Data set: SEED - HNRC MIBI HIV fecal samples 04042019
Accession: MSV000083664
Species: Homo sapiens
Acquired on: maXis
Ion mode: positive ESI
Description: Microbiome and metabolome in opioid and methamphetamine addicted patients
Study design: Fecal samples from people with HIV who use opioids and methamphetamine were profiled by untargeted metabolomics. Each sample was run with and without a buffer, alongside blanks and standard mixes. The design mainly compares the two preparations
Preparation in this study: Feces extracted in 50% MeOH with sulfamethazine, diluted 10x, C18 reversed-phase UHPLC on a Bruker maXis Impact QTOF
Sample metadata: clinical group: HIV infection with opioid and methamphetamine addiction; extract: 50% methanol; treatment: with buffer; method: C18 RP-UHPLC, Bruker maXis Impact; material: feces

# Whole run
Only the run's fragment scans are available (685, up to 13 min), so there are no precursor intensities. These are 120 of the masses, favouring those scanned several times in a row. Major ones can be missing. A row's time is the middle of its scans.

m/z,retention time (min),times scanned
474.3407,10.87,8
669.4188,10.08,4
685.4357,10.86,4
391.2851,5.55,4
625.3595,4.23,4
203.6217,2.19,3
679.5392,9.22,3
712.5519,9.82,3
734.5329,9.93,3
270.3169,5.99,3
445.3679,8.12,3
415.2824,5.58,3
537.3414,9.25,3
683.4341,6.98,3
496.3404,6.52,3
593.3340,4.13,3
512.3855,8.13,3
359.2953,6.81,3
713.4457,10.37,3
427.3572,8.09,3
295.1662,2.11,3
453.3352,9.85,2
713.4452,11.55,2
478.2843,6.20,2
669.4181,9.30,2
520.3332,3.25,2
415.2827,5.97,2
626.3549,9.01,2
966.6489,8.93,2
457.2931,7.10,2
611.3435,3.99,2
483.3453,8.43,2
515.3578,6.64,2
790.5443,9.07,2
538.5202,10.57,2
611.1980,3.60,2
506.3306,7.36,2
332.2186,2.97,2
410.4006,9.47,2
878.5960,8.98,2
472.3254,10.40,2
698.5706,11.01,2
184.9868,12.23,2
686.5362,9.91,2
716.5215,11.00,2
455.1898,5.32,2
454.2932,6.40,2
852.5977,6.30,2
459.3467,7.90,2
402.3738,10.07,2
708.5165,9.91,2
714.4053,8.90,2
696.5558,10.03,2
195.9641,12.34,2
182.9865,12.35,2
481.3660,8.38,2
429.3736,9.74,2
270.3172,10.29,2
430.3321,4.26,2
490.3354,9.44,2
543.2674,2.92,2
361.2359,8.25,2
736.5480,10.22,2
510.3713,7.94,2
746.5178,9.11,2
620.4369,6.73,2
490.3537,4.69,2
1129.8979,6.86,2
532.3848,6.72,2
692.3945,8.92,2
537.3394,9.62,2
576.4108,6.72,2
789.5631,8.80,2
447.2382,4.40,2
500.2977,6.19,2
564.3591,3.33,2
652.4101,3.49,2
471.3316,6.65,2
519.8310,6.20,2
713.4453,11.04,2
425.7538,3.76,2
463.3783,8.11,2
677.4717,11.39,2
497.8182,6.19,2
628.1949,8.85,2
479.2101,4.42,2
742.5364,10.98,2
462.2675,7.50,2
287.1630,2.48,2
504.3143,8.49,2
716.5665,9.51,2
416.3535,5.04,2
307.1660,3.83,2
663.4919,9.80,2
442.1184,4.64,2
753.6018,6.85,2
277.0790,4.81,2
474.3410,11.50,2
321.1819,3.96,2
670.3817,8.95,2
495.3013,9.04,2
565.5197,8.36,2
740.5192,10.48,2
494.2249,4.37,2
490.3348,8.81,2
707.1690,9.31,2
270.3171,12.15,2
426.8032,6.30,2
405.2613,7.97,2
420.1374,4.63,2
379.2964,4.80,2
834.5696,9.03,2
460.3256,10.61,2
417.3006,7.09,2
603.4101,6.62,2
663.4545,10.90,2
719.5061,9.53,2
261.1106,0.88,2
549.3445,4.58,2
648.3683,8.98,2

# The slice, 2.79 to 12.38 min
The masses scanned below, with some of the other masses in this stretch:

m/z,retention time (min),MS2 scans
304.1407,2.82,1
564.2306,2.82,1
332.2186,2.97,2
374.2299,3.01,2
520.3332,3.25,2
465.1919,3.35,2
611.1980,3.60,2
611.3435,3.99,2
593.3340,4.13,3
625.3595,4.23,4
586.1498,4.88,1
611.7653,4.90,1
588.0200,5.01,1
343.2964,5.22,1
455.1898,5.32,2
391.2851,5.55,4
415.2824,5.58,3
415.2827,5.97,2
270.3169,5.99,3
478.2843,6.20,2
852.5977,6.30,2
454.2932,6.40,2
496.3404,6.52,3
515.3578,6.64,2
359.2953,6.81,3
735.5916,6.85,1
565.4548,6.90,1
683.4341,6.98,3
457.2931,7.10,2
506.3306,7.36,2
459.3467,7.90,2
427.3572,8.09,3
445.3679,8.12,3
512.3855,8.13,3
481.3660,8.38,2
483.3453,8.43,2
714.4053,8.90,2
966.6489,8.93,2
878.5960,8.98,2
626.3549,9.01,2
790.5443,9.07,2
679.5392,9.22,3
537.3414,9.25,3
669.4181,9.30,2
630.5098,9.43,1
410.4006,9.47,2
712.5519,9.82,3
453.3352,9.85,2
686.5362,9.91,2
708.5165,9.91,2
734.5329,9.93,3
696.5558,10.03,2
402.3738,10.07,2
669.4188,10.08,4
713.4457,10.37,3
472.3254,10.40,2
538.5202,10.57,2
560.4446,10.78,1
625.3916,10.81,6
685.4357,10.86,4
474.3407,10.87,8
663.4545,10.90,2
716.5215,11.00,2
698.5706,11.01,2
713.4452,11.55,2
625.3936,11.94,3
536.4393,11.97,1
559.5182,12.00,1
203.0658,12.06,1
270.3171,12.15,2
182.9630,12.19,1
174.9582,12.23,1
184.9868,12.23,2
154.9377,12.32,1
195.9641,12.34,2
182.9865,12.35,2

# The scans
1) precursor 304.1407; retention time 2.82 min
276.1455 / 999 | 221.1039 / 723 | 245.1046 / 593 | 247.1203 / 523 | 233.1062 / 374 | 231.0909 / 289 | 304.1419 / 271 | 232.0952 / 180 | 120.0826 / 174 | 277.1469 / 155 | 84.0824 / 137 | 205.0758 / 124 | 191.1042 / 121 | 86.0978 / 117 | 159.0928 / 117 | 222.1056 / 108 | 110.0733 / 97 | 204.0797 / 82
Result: By mass alone: 159.0928 C10H11N2+, 120.0826 C8H10N+, 86.0978 C5H12N+, 84.0824 C5H10N+. Commonly read as 120.0826 (phenylalanine immonium), though other structures fit. Tentative formulas, best first: C13H22NO7+, score 0.32. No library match.

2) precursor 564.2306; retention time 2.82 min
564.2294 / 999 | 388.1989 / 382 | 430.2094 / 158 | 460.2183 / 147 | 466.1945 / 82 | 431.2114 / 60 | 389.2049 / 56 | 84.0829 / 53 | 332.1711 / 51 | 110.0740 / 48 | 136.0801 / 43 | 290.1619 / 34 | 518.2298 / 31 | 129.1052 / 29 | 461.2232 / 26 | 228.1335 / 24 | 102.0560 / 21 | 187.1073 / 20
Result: Losses from the precursor: C6H8O6 to 388.1989. By mass alone: 102.0560 C4H8NO2+. Formula: undetermined. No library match.

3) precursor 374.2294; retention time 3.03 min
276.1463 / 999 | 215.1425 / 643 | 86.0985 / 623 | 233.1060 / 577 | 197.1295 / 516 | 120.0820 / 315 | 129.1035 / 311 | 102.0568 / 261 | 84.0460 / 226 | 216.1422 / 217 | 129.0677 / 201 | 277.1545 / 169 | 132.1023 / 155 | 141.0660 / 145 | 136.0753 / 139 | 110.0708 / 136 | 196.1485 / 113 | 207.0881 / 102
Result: Tentative composition C17H32N3O6+.
Peak formulas, by exact mass:
  m/z 276.1463 C12H22NO6+ (loss of C5H10N2)
  m/z 207.0881 C8H15O6+
  m/z 197.1295 C10H17N2O2+
  m/z 132.1023 C6H14NO2+
  m/z 129.1035 C6H13N2O+
  m/z 129.0677 C5H9N2O2+
  m/z 120.0820 C8H10N+
  m/z 102.0568 C4H8NO2+
  m/z 84.0460 C4H6NO+
Candidates for C17H31N3O6 [M+H]+, with the chance of each:
  Glu-Ile-Leu, CCC(C)C(NC(=O)C(N)CCC(=O)O)C(=O)NC(CC(C)C)C(=O)O (13%)
  Leu-Glu-Ile, CCC(C)C(NC(=O)C(CCC(=O)O)NC(=O)C(N)CC(C)C)C(=O)O (5%)
  Leu-Glu-Leu, CC(C)CC(N)C(=O)NC(CCC(=O)O)C(=O)NC(CC(C)C)C(=O)O (5%)
  Ile-Glu-Ile, CCC(C)C(N)C(=O)NC(CCC(=O)O)C(=O)NC(C(=O)O)C(C)CC (5%)
  other (72%)

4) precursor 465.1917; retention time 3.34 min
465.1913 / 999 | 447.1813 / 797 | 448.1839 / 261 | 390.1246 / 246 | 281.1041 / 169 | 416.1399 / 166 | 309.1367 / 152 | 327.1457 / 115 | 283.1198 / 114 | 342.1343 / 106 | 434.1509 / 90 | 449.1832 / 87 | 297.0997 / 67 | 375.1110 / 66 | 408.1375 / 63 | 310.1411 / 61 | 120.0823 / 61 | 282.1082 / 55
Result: Losses from the precursor: CH5N to 434.1509. By mass alone: 120.0823 C8H10N+. Formula: undetermined. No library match.

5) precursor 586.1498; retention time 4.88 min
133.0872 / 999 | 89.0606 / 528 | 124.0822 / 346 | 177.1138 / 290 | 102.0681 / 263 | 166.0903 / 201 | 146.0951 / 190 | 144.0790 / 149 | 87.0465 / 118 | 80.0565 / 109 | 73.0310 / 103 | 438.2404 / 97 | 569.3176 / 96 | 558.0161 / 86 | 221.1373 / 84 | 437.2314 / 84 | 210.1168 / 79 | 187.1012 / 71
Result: By mass alone: 133.0872 C6H13O3+, 89.0606 C4H9O2+. Commonly read as 133.0872 (polyethylene glycol unit), 89.0606 (polyethylene glycol unit), though other structures fit. Formula: undetermined. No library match.

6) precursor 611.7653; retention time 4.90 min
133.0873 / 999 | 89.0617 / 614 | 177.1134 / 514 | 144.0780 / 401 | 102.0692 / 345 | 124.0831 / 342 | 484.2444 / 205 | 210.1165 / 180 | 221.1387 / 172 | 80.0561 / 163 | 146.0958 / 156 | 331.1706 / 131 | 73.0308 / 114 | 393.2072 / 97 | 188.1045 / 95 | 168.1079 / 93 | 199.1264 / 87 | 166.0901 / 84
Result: By mass alone: 144.0780 C5H10N3O2+, 133.0873 C6H13O3+. Commonly read as 133.0873 (polyethylene glycol unit), though other structures fit. Formula: undetermined. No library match.

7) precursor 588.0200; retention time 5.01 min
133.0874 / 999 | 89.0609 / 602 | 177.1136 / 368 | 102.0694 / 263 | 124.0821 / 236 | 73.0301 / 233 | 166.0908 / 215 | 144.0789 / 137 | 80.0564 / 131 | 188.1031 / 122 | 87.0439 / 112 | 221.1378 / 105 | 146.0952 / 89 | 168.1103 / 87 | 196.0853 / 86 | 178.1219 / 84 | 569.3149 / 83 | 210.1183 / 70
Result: By mass alone: 133.0874 C6H13O3+, 89.0609 C4H9O2+. Commonly read as 133.0874 (polyethylene glycol unit), 89.0609 (polyethylene glycol unit), though other structures fit. Formula: undetermined. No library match.

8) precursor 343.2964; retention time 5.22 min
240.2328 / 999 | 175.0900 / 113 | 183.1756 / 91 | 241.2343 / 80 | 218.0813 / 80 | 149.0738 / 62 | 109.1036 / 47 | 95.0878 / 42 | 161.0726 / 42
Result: Tentative composition C19H39N2O3+. The call may need more than this one scan.

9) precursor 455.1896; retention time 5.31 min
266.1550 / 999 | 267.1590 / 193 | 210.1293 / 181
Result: Formula: undetermined. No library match.

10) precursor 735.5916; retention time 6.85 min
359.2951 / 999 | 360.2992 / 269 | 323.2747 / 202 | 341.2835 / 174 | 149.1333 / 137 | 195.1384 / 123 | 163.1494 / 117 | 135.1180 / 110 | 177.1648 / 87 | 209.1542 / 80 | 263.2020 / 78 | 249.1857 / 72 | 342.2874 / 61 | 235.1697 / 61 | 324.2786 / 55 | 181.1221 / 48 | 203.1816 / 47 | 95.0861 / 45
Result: Tentative composition C48H79O5+. Another ion of the same compound would help confirm this.

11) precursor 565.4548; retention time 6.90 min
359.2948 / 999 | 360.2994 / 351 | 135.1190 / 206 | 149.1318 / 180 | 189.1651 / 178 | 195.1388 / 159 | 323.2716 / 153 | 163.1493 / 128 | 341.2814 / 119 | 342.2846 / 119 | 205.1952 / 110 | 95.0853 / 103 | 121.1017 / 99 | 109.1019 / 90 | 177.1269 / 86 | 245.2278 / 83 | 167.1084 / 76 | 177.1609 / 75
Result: By mass alone: 163.1493 C12H19+, 121.1017 C9H13+, 109.1019 C8H13+. Formula: undetermined. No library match.

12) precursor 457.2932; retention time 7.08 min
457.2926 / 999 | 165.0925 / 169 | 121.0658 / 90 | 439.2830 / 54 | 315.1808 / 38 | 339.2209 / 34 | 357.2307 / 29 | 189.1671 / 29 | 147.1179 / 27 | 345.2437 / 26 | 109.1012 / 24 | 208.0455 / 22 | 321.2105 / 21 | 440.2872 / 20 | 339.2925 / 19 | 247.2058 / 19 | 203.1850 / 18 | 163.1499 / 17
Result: By mass alone: 163.1499 C12H19+, 147.1179 C11H15+, 121.0658 C8H9O+, 109.1012 C8H13+. Formula: undetermined. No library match.

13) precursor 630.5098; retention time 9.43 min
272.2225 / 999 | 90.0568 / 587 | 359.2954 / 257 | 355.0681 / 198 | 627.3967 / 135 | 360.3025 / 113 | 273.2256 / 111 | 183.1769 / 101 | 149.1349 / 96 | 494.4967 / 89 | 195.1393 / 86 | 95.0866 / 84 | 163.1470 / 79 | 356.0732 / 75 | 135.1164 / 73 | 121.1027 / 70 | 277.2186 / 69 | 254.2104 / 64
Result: Tentative composition C39H68NO5+.

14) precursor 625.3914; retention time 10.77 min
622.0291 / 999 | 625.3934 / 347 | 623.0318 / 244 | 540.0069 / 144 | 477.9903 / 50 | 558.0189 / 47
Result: Tentative composition C32H58NaO10+. Another ion of the same compound would help confirm this. Some main peaks are unassigned, so the spectrum may be mixed.

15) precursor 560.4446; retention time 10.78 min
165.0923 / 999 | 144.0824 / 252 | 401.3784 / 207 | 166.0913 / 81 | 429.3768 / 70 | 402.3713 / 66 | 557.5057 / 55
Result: By mass alone: 144.0824 C10H10N+. Tentative formulas, best first: C33H58N3O4+, score 0.08. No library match.

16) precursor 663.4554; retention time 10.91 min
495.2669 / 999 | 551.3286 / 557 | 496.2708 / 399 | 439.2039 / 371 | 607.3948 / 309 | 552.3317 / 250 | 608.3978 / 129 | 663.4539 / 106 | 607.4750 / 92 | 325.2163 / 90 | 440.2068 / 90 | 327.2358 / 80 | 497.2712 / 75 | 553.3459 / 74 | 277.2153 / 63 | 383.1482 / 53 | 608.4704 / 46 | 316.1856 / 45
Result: The ion is C42H64O4P+. A better scan would help confirm this.

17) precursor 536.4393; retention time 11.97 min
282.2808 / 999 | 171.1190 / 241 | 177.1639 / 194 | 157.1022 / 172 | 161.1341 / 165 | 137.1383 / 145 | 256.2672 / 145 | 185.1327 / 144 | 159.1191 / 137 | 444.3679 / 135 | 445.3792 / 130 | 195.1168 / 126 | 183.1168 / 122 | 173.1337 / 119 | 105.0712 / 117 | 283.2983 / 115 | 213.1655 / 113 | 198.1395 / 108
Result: Losses from the precursor: C3H9NO2 to 445.3792. By mass alone: 173.1337 C13H17+, 171.1190 C13H15+, 161.1341 C12H17+, 157.1022 C12H13+, 105.0712 C8H9+. Formula: undetermined. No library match.

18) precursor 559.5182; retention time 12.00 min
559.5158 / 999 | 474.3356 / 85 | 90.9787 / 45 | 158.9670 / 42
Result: Likely inorganic or metal-containing ion. A better scan would help confirm this.

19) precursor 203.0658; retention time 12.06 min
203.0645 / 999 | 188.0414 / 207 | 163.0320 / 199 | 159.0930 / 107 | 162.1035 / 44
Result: C11H11N2S+; most likely C11H10N2S as [M+H]+. No structure assigned.
Peak formulas, by exact mass:
  m/z 203.0645 C11H11N2S+ (precursor)
  m/z 188.0414 C10H8N2S+•
  m/z 159.0930 C10H11N2+ (loss of CS)

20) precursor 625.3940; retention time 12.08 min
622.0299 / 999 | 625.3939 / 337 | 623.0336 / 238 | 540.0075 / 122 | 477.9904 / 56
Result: The ion is C32H58NaO10+. Another ion of the same compound would help confirm this. Some main peaks are unassigned, so the spectrum may be mixed.

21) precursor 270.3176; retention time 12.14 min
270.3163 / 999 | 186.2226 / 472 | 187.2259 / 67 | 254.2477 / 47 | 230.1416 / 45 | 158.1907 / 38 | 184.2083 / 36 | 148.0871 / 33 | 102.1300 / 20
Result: The ion is C18H40N+. Class: Organonitrogen compounds. A better scan would help confirm this.
Peak formulas, by exact mass:
  m/z 270.3163 C18H40N+ (precursor)
  m/z 186.2226 C12H28N+ (loss of C6H12)
  m/z 184.2083 C12H26N+ (loss of C6H14)
  m/z 158.1907 C10H24N+

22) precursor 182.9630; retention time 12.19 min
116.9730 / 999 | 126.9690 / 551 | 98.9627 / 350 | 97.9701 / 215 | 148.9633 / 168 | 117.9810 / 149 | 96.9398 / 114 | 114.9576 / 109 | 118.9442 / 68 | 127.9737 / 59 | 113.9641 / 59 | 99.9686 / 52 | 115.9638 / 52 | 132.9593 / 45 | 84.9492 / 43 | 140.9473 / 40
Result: Likely inorganic or metal-containing ion.

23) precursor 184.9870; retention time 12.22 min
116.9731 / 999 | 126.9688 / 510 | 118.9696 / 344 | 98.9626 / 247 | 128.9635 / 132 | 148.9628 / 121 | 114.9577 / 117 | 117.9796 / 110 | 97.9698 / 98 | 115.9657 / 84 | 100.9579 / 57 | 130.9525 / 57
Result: Likely inorganic or metal-containing ion.

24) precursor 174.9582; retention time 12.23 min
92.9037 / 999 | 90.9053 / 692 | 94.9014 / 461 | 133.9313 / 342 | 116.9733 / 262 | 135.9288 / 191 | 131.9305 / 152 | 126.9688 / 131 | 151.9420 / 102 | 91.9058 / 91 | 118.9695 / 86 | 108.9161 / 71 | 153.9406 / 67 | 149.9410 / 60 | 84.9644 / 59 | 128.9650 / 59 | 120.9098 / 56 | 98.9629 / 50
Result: Likely inorganic or metal-containing ion.

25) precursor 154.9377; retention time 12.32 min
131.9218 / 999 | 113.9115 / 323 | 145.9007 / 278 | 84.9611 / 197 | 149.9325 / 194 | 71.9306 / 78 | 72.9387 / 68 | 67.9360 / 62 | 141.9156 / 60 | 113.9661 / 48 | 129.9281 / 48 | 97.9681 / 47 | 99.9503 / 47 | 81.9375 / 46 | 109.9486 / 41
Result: Likely inorganic or metal-containing ion.

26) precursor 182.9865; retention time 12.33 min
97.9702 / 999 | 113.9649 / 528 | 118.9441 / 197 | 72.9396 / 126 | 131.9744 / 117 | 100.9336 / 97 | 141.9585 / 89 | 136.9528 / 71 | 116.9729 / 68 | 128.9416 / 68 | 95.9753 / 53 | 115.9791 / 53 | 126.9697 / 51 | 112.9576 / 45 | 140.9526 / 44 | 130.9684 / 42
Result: Likely inorganic or metal-containing ion.

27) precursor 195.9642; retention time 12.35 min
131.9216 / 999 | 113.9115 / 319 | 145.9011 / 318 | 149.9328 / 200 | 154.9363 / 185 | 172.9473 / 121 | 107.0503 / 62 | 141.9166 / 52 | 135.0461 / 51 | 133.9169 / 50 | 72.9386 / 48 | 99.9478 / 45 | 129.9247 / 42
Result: Likely inorganic or metal-containing ion.

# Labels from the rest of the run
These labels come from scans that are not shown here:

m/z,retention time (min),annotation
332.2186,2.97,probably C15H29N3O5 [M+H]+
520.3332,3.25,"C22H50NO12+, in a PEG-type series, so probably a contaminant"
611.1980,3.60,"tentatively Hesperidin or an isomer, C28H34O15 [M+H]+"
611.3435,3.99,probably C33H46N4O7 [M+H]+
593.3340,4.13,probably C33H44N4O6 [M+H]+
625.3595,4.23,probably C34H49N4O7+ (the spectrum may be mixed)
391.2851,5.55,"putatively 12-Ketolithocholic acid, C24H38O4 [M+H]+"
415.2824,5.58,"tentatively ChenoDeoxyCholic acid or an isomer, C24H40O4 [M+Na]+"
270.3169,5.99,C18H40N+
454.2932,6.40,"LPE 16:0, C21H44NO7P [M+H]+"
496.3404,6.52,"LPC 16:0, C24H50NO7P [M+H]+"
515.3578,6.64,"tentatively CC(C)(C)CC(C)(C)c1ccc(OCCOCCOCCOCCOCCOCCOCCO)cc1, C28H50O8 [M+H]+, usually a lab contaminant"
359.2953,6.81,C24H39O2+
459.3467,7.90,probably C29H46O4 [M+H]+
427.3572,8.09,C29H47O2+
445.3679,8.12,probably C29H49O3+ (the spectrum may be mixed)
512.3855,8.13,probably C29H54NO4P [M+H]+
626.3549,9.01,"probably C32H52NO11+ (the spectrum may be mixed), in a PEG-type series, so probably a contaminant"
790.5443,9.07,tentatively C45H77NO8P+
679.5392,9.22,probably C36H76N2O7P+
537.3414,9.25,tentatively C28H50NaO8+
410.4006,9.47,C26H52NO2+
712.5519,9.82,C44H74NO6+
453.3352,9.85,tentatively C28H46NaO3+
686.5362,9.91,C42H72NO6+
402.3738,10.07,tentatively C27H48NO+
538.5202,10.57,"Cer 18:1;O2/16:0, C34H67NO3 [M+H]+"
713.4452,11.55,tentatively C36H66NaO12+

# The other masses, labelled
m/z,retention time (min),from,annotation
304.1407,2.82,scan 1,unassigned
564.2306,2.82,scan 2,unassigned
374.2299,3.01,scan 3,tentatively C17H32N3O6+
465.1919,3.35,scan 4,unassigned
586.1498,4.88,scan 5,unassigned
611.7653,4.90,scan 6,unassigned
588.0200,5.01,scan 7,unassigned
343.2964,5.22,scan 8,tentatively C19H39N2O3+
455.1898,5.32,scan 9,unassigned
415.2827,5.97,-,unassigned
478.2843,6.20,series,"likely an ethoxylated polymer, in a series with steps of C2H4O"
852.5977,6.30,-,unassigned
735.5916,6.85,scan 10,tentatively C48H79O5+
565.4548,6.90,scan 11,unassigned
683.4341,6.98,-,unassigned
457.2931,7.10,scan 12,unassigned
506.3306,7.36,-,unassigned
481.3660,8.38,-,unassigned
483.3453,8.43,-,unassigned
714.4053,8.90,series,"likely an ethoxylated polymer, in a series with steps of C2H4O"
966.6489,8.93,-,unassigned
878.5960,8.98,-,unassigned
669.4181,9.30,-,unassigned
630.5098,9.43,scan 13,tentatively C39H68NO5+
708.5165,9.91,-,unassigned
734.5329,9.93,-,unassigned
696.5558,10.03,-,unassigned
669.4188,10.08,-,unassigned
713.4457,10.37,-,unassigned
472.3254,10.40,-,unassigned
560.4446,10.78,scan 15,unassigned
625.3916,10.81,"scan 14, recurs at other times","tentatively C32H58NaO10+ (the spectrum may be mixed) (perhaps background, or a peak's tail)"
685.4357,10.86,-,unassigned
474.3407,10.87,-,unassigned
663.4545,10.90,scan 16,probably C42H64O4P+
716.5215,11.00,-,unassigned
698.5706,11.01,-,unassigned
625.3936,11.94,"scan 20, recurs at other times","probably C32H58NaO10+ (the spectrum may be mixed) (perhaps background, or a peak's tail)"
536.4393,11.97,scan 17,unassigned
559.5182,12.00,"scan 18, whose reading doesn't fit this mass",unassigned
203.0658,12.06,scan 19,probably C11H10N2S [M+H]+
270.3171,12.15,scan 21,probably C18H40N+
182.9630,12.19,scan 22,probably an inorganic or metal-containing ion
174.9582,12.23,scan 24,probably an inorganic or metal-containing ion
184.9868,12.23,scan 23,probably an inorganic or metal-containing ion
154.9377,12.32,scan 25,probably an inorganic or metal-containing ion
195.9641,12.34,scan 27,probably an inorganic or metal-containing ion
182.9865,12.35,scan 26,probably an inorganic or metal-containing ion